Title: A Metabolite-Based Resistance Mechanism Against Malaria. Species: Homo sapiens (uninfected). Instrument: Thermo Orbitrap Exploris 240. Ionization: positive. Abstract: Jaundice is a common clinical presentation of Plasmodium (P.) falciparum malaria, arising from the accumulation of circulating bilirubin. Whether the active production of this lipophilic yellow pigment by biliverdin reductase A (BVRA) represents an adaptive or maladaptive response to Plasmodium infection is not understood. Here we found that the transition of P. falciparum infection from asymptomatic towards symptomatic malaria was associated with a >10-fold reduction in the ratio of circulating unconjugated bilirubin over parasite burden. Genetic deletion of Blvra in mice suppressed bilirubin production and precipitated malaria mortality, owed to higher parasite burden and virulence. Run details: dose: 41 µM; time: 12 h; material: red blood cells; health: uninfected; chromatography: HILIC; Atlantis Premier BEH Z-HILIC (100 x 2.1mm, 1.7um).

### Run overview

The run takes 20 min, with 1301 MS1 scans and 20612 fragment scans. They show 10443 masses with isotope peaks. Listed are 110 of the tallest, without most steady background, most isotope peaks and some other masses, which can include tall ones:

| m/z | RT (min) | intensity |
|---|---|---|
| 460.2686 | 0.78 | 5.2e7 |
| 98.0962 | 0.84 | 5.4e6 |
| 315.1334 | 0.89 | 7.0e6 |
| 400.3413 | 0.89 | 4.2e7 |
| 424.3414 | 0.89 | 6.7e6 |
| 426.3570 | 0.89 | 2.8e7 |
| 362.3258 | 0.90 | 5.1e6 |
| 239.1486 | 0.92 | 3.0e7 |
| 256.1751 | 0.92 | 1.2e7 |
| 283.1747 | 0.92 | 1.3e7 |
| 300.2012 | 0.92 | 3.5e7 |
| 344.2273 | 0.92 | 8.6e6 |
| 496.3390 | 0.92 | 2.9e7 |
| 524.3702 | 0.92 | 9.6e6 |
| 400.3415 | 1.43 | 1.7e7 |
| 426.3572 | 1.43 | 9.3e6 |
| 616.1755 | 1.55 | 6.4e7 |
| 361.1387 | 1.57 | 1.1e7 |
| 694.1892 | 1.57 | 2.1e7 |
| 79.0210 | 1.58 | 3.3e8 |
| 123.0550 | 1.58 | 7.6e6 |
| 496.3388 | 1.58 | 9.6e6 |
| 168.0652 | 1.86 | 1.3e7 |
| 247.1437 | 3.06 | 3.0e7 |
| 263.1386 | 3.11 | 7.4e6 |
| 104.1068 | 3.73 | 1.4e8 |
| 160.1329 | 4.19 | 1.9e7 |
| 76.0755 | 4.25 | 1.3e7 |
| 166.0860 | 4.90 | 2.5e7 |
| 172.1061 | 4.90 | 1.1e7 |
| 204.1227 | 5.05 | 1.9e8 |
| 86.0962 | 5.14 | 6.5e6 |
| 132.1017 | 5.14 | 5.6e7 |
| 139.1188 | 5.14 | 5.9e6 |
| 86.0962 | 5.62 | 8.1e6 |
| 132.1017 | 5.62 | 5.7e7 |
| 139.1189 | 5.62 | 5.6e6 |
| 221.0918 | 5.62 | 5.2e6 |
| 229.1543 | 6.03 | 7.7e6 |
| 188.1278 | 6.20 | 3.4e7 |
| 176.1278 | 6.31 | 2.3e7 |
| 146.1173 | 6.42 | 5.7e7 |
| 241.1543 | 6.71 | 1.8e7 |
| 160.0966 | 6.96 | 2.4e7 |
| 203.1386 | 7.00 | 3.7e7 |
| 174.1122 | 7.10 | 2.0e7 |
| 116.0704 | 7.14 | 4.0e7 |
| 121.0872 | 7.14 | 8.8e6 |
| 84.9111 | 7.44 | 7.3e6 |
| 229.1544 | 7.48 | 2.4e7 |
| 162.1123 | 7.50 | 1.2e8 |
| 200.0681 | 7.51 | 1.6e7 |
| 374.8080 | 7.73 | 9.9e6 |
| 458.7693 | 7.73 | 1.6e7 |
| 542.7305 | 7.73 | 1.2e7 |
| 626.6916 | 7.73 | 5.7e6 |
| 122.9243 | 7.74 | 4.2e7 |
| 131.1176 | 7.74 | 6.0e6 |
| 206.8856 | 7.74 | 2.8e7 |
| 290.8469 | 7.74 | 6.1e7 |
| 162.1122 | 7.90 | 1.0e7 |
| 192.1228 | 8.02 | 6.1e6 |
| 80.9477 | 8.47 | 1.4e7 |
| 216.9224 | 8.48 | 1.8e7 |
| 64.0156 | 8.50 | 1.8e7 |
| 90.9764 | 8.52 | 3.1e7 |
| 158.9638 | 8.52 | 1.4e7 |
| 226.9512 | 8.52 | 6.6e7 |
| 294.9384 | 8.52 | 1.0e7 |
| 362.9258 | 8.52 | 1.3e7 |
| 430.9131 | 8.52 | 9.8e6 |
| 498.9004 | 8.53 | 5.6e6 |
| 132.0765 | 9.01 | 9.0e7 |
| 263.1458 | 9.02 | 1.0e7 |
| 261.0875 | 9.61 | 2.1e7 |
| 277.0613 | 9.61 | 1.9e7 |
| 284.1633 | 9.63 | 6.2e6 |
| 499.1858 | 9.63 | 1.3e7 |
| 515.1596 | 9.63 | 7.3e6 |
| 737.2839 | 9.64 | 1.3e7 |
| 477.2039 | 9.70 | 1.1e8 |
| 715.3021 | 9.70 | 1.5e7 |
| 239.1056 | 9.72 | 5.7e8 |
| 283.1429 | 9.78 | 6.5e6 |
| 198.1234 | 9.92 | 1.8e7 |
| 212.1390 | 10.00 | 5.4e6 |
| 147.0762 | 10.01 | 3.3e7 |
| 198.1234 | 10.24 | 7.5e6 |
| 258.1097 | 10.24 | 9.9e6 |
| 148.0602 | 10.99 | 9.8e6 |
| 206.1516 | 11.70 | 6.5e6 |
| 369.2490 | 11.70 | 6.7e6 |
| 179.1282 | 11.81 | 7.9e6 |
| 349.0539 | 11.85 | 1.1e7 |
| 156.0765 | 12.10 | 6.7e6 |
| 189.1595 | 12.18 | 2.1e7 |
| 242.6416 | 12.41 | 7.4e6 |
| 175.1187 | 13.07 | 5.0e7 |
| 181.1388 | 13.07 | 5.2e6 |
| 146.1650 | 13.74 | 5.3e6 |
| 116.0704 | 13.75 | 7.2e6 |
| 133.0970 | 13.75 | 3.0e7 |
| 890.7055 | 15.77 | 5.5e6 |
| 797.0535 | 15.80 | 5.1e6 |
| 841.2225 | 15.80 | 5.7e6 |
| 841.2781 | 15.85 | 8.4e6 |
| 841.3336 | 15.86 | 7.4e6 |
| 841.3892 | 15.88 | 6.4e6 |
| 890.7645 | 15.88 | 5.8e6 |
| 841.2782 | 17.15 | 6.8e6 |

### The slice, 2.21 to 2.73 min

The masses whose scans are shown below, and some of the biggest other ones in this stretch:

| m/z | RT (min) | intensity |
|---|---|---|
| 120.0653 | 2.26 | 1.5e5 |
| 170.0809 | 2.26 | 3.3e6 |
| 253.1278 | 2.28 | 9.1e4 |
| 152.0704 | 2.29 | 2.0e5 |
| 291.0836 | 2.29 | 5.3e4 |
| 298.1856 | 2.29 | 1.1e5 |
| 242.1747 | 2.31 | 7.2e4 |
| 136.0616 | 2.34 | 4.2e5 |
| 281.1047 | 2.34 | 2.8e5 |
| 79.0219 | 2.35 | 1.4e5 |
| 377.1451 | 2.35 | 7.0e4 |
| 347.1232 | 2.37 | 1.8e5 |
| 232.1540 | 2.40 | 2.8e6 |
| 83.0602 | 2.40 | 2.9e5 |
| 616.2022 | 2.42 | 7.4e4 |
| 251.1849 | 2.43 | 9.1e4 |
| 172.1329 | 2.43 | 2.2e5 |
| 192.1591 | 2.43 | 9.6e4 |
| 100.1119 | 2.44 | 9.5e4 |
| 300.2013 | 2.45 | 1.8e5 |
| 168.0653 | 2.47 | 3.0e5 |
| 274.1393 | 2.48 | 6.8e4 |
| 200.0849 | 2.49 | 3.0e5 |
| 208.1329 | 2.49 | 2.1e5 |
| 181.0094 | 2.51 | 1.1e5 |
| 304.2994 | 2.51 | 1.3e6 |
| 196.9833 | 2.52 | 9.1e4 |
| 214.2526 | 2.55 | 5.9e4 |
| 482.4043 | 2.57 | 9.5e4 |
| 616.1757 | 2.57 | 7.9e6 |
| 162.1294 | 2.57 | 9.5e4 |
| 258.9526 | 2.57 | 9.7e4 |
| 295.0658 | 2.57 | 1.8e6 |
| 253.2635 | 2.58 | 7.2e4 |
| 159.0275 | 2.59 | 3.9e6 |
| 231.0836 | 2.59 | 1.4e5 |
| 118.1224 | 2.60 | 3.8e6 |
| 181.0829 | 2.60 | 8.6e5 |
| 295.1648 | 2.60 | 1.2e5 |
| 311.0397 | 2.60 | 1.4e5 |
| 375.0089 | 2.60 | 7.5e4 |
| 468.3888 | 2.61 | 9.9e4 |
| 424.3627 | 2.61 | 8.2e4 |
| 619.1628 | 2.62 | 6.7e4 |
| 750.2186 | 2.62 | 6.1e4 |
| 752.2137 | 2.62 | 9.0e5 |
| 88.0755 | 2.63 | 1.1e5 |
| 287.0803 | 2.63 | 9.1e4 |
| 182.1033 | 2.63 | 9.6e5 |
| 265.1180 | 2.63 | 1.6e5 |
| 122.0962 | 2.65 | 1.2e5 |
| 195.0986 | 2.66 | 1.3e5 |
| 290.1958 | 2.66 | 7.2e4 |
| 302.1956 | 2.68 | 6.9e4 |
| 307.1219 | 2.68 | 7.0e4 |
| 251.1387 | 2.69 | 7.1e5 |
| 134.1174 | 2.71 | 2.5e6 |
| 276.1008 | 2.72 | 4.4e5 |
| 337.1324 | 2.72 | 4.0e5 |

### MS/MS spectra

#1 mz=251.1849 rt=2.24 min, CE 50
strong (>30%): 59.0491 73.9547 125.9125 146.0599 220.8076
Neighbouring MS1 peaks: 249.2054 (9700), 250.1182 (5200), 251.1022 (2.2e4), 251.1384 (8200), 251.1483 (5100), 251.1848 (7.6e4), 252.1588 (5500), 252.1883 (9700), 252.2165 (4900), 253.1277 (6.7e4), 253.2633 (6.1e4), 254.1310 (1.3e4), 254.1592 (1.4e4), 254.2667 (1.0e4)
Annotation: Best ion formula, uncertain: C12H27O5+. Much of the strong signal is not assigned to this ion.

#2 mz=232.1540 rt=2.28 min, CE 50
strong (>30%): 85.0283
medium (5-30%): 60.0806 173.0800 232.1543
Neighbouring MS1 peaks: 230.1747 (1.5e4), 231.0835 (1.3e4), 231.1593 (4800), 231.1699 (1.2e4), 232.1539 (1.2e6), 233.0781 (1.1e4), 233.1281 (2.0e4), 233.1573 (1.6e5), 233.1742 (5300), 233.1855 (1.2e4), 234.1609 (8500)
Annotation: [M]+ of CAR 4:0, C11H22NO4; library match, given at the level the spectrum supports.
Assigned peaks:
232.1543 = precursor
173.0800 = C8H13O4+ (C3H9N lost)
85.0283 = C4H5O2+ (C7H17NO2 lost)
60.0806 = C3H10N+ (C8H12O4 lost)

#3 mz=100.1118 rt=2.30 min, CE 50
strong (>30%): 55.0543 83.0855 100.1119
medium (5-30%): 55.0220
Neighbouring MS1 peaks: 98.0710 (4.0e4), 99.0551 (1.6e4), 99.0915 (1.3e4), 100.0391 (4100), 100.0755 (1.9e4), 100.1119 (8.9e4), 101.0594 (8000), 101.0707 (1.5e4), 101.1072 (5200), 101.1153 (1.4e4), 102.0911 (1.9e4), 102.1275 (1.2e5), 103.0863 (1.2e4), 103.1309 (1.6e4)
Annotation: The ion is C6H14N+.
Assigned peaks:
100.1119 = precursor
83.0855 = C6H11+ (NH3 lost)
55.0543 = C4H7+ (C2H7N lost)

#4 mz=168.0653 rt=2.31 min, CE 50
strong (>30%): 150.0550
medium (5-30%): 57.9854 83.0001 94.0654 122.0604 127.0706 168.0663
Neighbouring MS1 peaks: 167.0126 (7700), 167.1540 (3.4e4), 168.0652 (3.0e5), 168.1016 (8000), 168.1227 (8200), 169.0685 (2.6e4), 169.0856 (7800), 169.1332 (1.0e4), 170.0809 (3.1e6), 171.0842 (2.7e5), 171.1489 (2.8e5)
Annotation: C8H10NO3+; most likely C8H9NO3 as [M+H]+. No structure assigned.
Assigned peaks:
168.0663 = precursor
150.0550 = C8H8NO2+ (H2O lost)
122.0604 = C7H8NO+ (CH2O2 lost)
94.0654 = C6H8N+ (C2H2O3 lost)
Chance of each structure for C8H9NO3 [M+H]+:
0.15 Pyridoxal, Cc1ncc(CO)c(C=O)c1O
0.85 other

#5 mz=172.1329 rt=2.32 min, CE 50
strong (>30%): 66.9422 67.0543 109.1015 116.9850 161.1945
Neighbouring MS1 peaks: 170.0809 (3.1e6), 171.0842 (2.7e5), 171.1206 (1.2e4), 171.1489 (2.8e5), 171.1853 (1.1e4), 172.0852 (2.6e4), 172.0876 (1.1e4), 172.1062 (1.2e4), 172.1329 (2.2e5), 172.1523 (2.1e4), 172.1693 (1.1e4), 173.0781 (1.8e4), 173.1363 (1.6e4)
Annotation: The ion is C9H18NO2+.
Assigned peaks:
109.1015 = C8H13+ (CH5NO2 lost)
67.0543 = C5H7+ (C4H11NO2 lost)

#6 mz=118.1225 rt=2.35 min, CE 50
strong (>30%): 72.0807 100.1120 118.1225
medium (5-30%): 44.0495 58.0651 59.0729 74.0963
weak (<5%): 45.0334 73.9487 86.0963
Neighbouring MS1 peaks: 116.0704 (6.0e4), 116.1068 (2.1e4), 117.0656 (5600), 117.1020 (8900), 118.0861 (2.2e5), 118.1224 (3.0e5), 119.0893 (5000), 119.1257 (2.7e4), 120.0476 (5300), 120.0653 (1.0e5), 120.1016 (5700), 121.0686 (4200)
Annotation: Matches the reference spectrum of N,N-Diethylethanolamine. Formula C6H15NO, ion [M+H]+, structure CCN(CC)CCO.
Assigned peaks:
118.1225 = precursor
100.1120 = C6H14N+ (H2O lost)
74.0963 = C4H12N+ (C2H4O lost)
72.0807 = C4H10N+ (C2H6O lost)
45.0334 = C2H5O+ (C4H11N lost)
44.0495 = C2H6N+ (C4H10O lost)

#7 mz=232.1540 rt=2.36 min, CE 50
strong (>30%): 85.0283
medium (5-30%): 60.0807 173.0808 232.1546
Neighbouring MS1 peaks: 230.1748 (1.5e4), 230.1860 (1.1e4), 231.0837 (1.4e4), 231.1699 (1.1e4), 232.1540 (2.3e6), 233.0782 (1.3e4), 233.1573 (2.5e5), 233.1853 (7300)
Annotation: acylcarnitine; CAR 4:0; C11H21NO4; [M+H]+.
Assigned peaks:
232.1546 = precursor
173.0808 = C8H13O4+ (C3H9N lost)
85.0283 = C4H5O2+ (C7H17NO2 lost)
60.0807 = C3H10N+ (C8H12O4 lost)

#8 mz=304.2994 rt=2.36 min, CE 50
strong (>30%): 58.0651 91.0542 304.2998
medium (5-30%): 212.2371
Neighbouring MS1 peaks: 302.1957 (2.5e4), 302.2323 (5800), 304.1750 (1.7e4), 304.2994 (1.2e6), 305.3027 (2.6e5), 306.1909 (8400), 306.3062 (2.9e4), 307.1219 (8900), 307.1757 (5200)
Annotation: [M]+ of C21H38N: Benzododecinium, CCCCCCCCCCCC[N+](C)(C)Cc1ccccc1, or an isomer much like it. Likely class: Benzene and substituted derivatives.
Assigned peaks:
304.2998 = precursor
212.2371 = C14H30N+ (C7H8 lost)
91.0542 = C7H7+
58.0651 = C3H8N+

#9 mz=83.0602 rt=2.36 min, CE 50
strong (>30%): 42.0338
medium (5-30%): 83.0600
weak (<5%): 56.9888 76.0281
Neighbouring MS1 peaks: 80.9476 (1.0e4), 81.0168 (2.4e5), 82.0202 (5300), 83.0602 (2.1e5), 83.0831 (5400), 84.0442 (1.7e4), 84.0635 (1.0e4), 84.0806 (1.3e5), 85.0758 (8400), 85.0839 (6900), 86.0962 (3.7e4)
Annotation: The ion is C4H7N2+.
Assigned peaks:
83.0600 = precursor
42.0338 = C2H4N+ (C2H3N lost)

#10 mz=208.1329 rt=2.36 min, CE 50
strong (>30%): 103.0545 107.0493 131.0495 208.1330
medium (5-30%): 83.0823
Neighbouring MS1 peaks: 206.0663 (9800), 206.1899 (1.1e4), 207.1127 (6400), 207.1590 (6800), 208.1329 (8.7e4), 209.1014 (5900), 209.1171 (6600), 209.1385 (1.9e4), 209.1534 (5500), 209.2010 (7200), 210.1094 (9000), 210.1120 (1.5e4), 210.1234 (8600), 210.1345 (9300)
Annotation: The ion is C12H18NO2+.
Assigned peaks:
208.1330 = precursor
131.0495 = C9H7O+
107.0493 = C7H7O+ (C5H11NO lost)
103.0545 = C8H7+ (C4H11NO2 lost)

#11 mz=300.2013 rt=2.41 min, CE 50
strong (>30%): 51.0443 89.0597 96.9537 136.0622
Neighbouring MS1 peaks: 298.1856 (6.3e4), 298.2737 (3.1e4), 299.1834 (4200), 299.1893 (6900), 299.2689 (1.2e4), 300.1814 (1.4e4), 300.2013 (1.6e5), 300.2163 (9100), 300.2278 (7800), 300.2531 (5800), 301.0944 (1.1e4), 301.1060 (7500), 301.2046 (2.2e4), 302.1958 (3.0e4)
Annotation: Best ion formula, uncertain: C12H30NO7+. This ion alone may not settle the call.

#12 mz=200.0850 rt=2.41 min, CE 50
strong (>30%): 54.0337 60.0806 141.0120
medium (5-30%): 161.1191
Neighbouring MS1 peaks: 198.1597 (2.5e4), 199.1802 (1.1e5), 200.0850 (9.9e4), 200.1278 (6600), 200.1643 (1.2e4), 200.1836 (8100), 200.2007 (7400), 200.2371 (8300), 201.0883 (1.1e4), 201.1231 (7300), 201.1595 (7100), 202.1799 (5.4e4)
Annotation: Best ion formula, uncertain: C8H14N3OS+.
Assigned peaks:
141.0120 = C5H5N2OS+ (C3H9N lost)
60.0806 = C3H10N+ (C5H4N2OS lost)
54.0337 = C3H4N+ (C5H10N2OS lost)

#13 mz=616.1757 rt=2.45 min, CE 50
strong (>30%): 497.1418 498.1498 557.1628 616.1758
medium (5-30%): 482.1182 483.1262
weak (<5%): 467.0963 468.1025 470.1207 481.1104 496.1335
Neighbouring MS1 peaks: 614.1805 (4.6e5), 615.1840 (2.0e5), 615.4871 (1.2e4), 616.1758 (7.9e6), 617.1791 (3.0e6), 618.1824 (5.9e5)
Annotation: Ranked ion formulas (unconfirmed): C28H30N3O13+ 0.26. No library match.

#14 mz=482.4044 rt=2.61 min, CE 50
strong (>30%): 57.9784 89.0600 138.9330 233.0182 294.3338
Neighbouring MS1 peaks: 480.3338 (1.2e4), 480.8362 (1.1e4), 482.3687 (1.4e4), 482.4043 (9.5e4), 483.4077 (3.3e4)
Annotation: Best ion formula, uncertain: C25H56NO7+. This scan alone may not settle the call.

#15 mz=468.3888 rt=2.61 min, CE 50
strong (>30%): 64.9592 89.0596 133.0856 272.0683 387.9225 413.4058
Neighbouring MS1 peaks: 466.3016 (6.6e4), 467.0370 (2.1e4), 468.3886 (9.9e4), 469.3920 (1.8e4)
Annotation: Best ion formula, uncertain: C24H54NO7+. This scan alone may not settle the call. Much of the strong signal is not assigned to this ion.

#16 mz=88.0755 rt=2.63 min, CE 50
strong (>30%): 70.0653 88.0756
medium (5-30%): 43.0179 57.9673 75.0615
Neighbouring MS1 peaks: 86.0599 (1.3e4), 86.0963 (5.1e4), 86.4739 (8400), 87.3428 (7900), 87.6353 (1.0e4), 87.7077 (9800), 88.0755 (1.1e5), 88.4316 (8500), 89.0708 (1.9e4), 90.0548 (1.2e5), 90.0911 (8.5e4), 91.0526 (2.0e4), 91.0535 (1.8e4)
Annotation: C4H10NO+; most likely C4H9NO as [M+H]+. No structure assigned.
Assigned peaks:
88.0756 = precursor
70.0653 = C4H8N+ (H2O lost)
43.0179 = C2H3O+ (C2H7N lost)
Chance of each structure for C4H9NO [M+H]+:
0.32 2-(1-Aziridinyl)ethanol, OCCN1CC1
0.05 3-aminobut-3-en-2-ol, C=C(N)C(C)O
0.04 (1-methylaziridin-2-yl)methanol, CN1CC1CO
0.59 other

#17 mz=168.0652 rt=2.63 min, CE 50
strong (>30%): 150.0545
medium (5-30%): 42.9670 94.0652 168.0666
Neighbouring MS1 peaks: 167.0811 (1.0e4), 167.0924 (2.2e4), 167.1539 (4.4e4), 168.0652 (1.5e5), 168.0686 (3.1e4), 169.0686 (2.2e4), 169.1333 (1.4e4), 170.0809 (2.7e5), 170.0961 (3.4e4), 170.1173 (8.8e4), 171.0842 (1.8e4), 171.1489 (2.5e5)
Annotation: C8H10NO3+; most likely C8H9NO3 as [M+H]+. No structure assigned.
Assigned peaks:
168.0666 = precursor
150.0545 = C8H8NO2+ (H2O lost)
94.0652 = C6H8N+ (C2H2O3 lost)
Chance of each structure for C8H9NO3 [M+H]+:
0.34 Pyridoxal, Cc1ncc(CO)c(C=O)c1O
0.66 other

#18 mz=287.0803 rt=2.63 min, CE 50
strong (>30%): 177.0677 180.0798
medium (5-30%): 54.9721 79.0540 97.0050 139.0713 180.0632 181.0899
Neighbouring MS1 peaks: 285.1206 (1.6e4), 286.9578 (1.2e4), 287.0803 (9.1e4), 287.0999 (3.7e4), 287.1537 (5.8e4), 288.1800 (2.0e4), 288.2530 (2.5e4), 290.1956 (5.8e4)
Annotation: Best ion formula, uncertain: C9H21O6P2+. This scan alone may not settle the call. The spectrum may be mixed.
Assigned peaks:
177.0677 = C7H14O3P+ (C2H7O3P lost)
97.0050 = CH6O3P+ (C8H15O3P lost)
79.0540 = C6H7+

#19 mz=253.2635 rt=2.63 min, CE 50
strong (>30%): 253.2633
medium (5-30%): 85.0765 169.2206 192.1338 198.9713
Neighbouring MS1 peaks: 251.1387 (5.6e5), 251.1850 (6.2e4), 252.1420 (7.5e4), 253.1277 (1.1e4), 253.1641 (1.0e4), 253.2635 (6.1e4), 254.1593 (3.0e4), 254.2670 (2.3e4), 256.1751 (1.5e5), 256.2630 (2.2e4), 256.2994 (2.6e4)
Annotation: The ion is C16H33N2+. This scan alone may not settle the call.

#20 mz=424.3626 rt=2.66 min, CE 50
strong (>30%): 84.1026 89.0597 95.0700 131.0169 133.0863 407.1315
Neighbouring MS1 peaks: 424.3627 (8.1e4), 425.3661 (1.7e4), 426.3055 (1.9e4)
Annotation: Tentatively Laureth-5, CCCCCCCCCCCCOCCOCCOCCOCCOCCO or a related isomer (C22H46O6, [M+NH4]+).

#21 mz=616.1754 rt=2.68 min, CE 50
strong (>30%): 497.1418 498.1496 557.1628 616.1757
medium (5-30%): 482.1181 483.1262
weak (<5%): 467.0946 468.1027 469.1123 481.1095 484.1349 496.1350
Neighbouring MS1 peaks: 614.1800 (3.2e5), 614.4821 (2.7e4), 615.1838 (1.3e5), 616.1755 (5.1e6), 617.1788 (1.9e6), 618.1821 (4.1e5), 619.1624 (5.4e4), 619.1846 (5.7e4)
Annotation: Ranked ion formulas (unconfirmed): C35H29F3NO4S+ 0.25. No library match.

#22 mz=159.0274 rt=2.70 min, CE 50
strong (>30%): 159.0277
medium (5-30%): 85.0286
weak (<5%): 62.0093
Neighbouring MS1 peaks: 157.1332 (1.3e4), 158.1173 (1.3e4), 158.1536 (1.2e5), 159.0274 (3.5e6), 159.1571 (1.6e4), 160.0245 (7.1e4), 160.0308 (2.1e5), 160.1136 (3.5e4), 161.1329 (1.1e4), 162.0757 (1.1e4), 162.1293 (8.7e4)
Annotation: Best ion formula, uncertain: C5H4N4NaO+. This scan alone may not settle the call.

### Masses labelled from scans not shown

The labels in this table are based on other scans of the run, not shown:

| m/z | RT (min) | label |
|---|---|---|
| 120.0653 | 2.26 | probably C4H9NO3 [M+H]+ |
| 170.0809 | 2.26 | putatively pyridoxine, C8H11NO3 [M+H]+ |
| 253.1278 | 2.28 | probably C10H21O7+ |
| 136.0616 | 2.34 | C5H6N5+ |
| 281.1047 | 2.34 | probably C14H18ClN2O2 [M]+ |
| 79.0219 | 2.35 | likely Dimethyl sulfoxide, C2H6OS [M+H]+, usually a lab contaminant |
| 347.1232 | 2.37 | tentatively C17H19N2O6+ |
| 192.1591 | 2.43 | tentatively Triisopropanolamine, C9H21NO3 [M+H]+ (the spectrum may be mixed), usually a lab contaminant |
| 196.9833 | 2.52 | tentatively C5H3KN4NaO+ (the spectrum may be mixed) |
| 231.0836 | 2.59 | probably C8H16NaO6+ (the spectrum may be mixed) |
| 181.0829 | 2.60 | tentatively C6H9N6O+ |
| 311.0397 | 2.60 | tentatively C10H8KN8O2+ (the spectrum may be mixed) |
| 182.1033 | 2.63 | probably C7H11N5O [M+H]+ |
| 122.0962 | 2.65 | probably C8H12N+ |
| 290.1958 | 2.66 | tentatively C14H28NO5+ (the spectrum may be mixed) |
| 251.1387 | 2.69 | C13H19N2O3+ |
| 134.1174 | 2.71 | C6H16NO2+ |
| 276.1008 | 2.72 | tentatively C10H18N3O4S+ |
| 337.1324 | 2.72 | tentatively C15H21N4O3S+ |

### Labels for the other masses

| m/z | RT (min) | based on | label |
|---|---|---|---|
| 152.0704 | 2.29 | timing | probably [M+H-H2O]+ of the molecule that gives 170.0809 (putatively pyridoxine) |
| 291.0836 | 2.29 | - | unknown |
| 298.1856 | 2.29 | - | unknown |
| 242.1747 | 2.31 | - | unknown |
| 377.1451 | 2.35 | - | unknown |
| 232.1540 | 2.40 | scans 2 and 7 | putatively CAR 4:0, C11H22NO4 [M]+ |
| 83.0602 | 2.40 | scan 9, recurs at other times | C4H7N2+ (perhaps background, or a peak's tail) |
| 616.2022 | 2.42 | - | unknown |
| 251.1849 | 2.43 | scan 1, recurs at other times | tentatively C12H27O5+ (the spectrum may be mixed) (perhaps background, or a peak's tail) |
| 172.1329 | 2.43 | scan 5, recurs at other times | C9H18NO2+ (perhaps background, or a peak's tail) |
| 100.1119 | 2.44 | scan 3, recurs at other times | C6H14N+ (perhaps background, or a peak's tail) |
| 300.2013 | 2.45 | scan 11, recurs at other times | tentatively C12H30NO7+ (perhaps background, or a peak's tail) |
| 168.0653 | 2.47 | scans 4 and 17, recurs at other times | probably C8H9NO3 [M+H]+ (perhaps background, or a peak's tail) |
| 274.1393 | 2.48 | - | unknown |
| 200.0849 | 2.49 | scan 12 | tentatively C8H14N3OS+ |
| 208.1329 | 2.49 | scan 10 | C12H18NO2+ |
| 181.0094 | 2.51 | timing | probably [M+2Na-H]+ of the molecule that gives 159.0275 (tentatively C5H4N4O) |
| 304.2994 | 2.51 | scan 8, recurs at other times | Benzododecinium or an isomer, C21H38N [M]+, usually a lab contaminant (perhaps background, or a peak's tail) |
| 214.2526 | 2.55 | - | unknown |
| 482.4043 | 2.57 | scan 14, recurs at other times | tentatively C25H56NO7+ (perhaps background, or a peak's tail) |
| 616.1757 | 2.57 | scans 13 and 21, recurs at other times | unknown (perhaps background, or a peak's tail) |
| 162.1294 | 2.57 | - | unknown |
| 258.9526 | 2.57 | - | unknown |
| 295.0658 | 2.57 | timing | probably [2M+Na]+ of the molecule that gives 159.0275 (tentatively C5H4N4O) |
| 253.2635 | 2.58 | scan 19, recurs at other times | probably C16H33N2+ (perhaps background, or a peak's tail) |
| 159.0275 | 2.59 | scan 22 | tentatively C5H4N4NaO+, which with 181.0094 and 295.0658 fits [M+Na]+ of C5H4N4O |
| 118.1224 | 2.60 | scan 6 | putatively N,N-Diethylethanolamine, C6H15NO [M+H]+, usually a lab contaminant |
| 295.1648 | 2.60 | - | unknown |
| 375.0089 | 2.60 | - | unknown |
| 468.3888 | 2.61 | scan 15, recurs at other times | tentatively C24H54NO7+ (the spectrum may be mixed) (perhaps background, or a peak's tail) |
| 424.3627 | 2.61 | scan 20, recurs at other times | tentatively Laureth-5 or an isomer, C22H46O6 [M+NH4]+, usually a lab contaminant (perhaps background, or a peak's tail) |
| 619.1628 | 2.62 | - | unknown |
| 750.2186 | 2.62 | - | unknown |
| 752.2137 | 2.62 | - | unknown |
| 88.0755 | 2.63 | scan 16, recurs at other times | probably C4H9NO [M+H]+ (perhaps background, or a peak's tail) |
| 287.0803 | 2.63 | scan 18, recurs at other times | tentatively C9H21O6P2+ (the spectrum may be mixed) (perhaps background, or a peak's tail) |
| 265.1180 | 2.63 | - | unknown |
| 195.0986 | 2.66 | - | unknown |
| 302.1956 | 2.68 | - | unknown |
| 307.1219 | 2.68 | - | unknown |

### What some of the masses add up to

- At 2.26 min, 2 masses probably come from one molecule, putatively pyridoxine (C8H11NO3): 170.0809 [M+H]+ and 152.0704 [M+H-H2O]+.
- At 2.59 min, 3 masses probably come from one molecule, C5H4N4O: 159.0275 [M+Na]+, 181.0094 [M+2Na-H]+ and 295.0658 [2M+Na]+.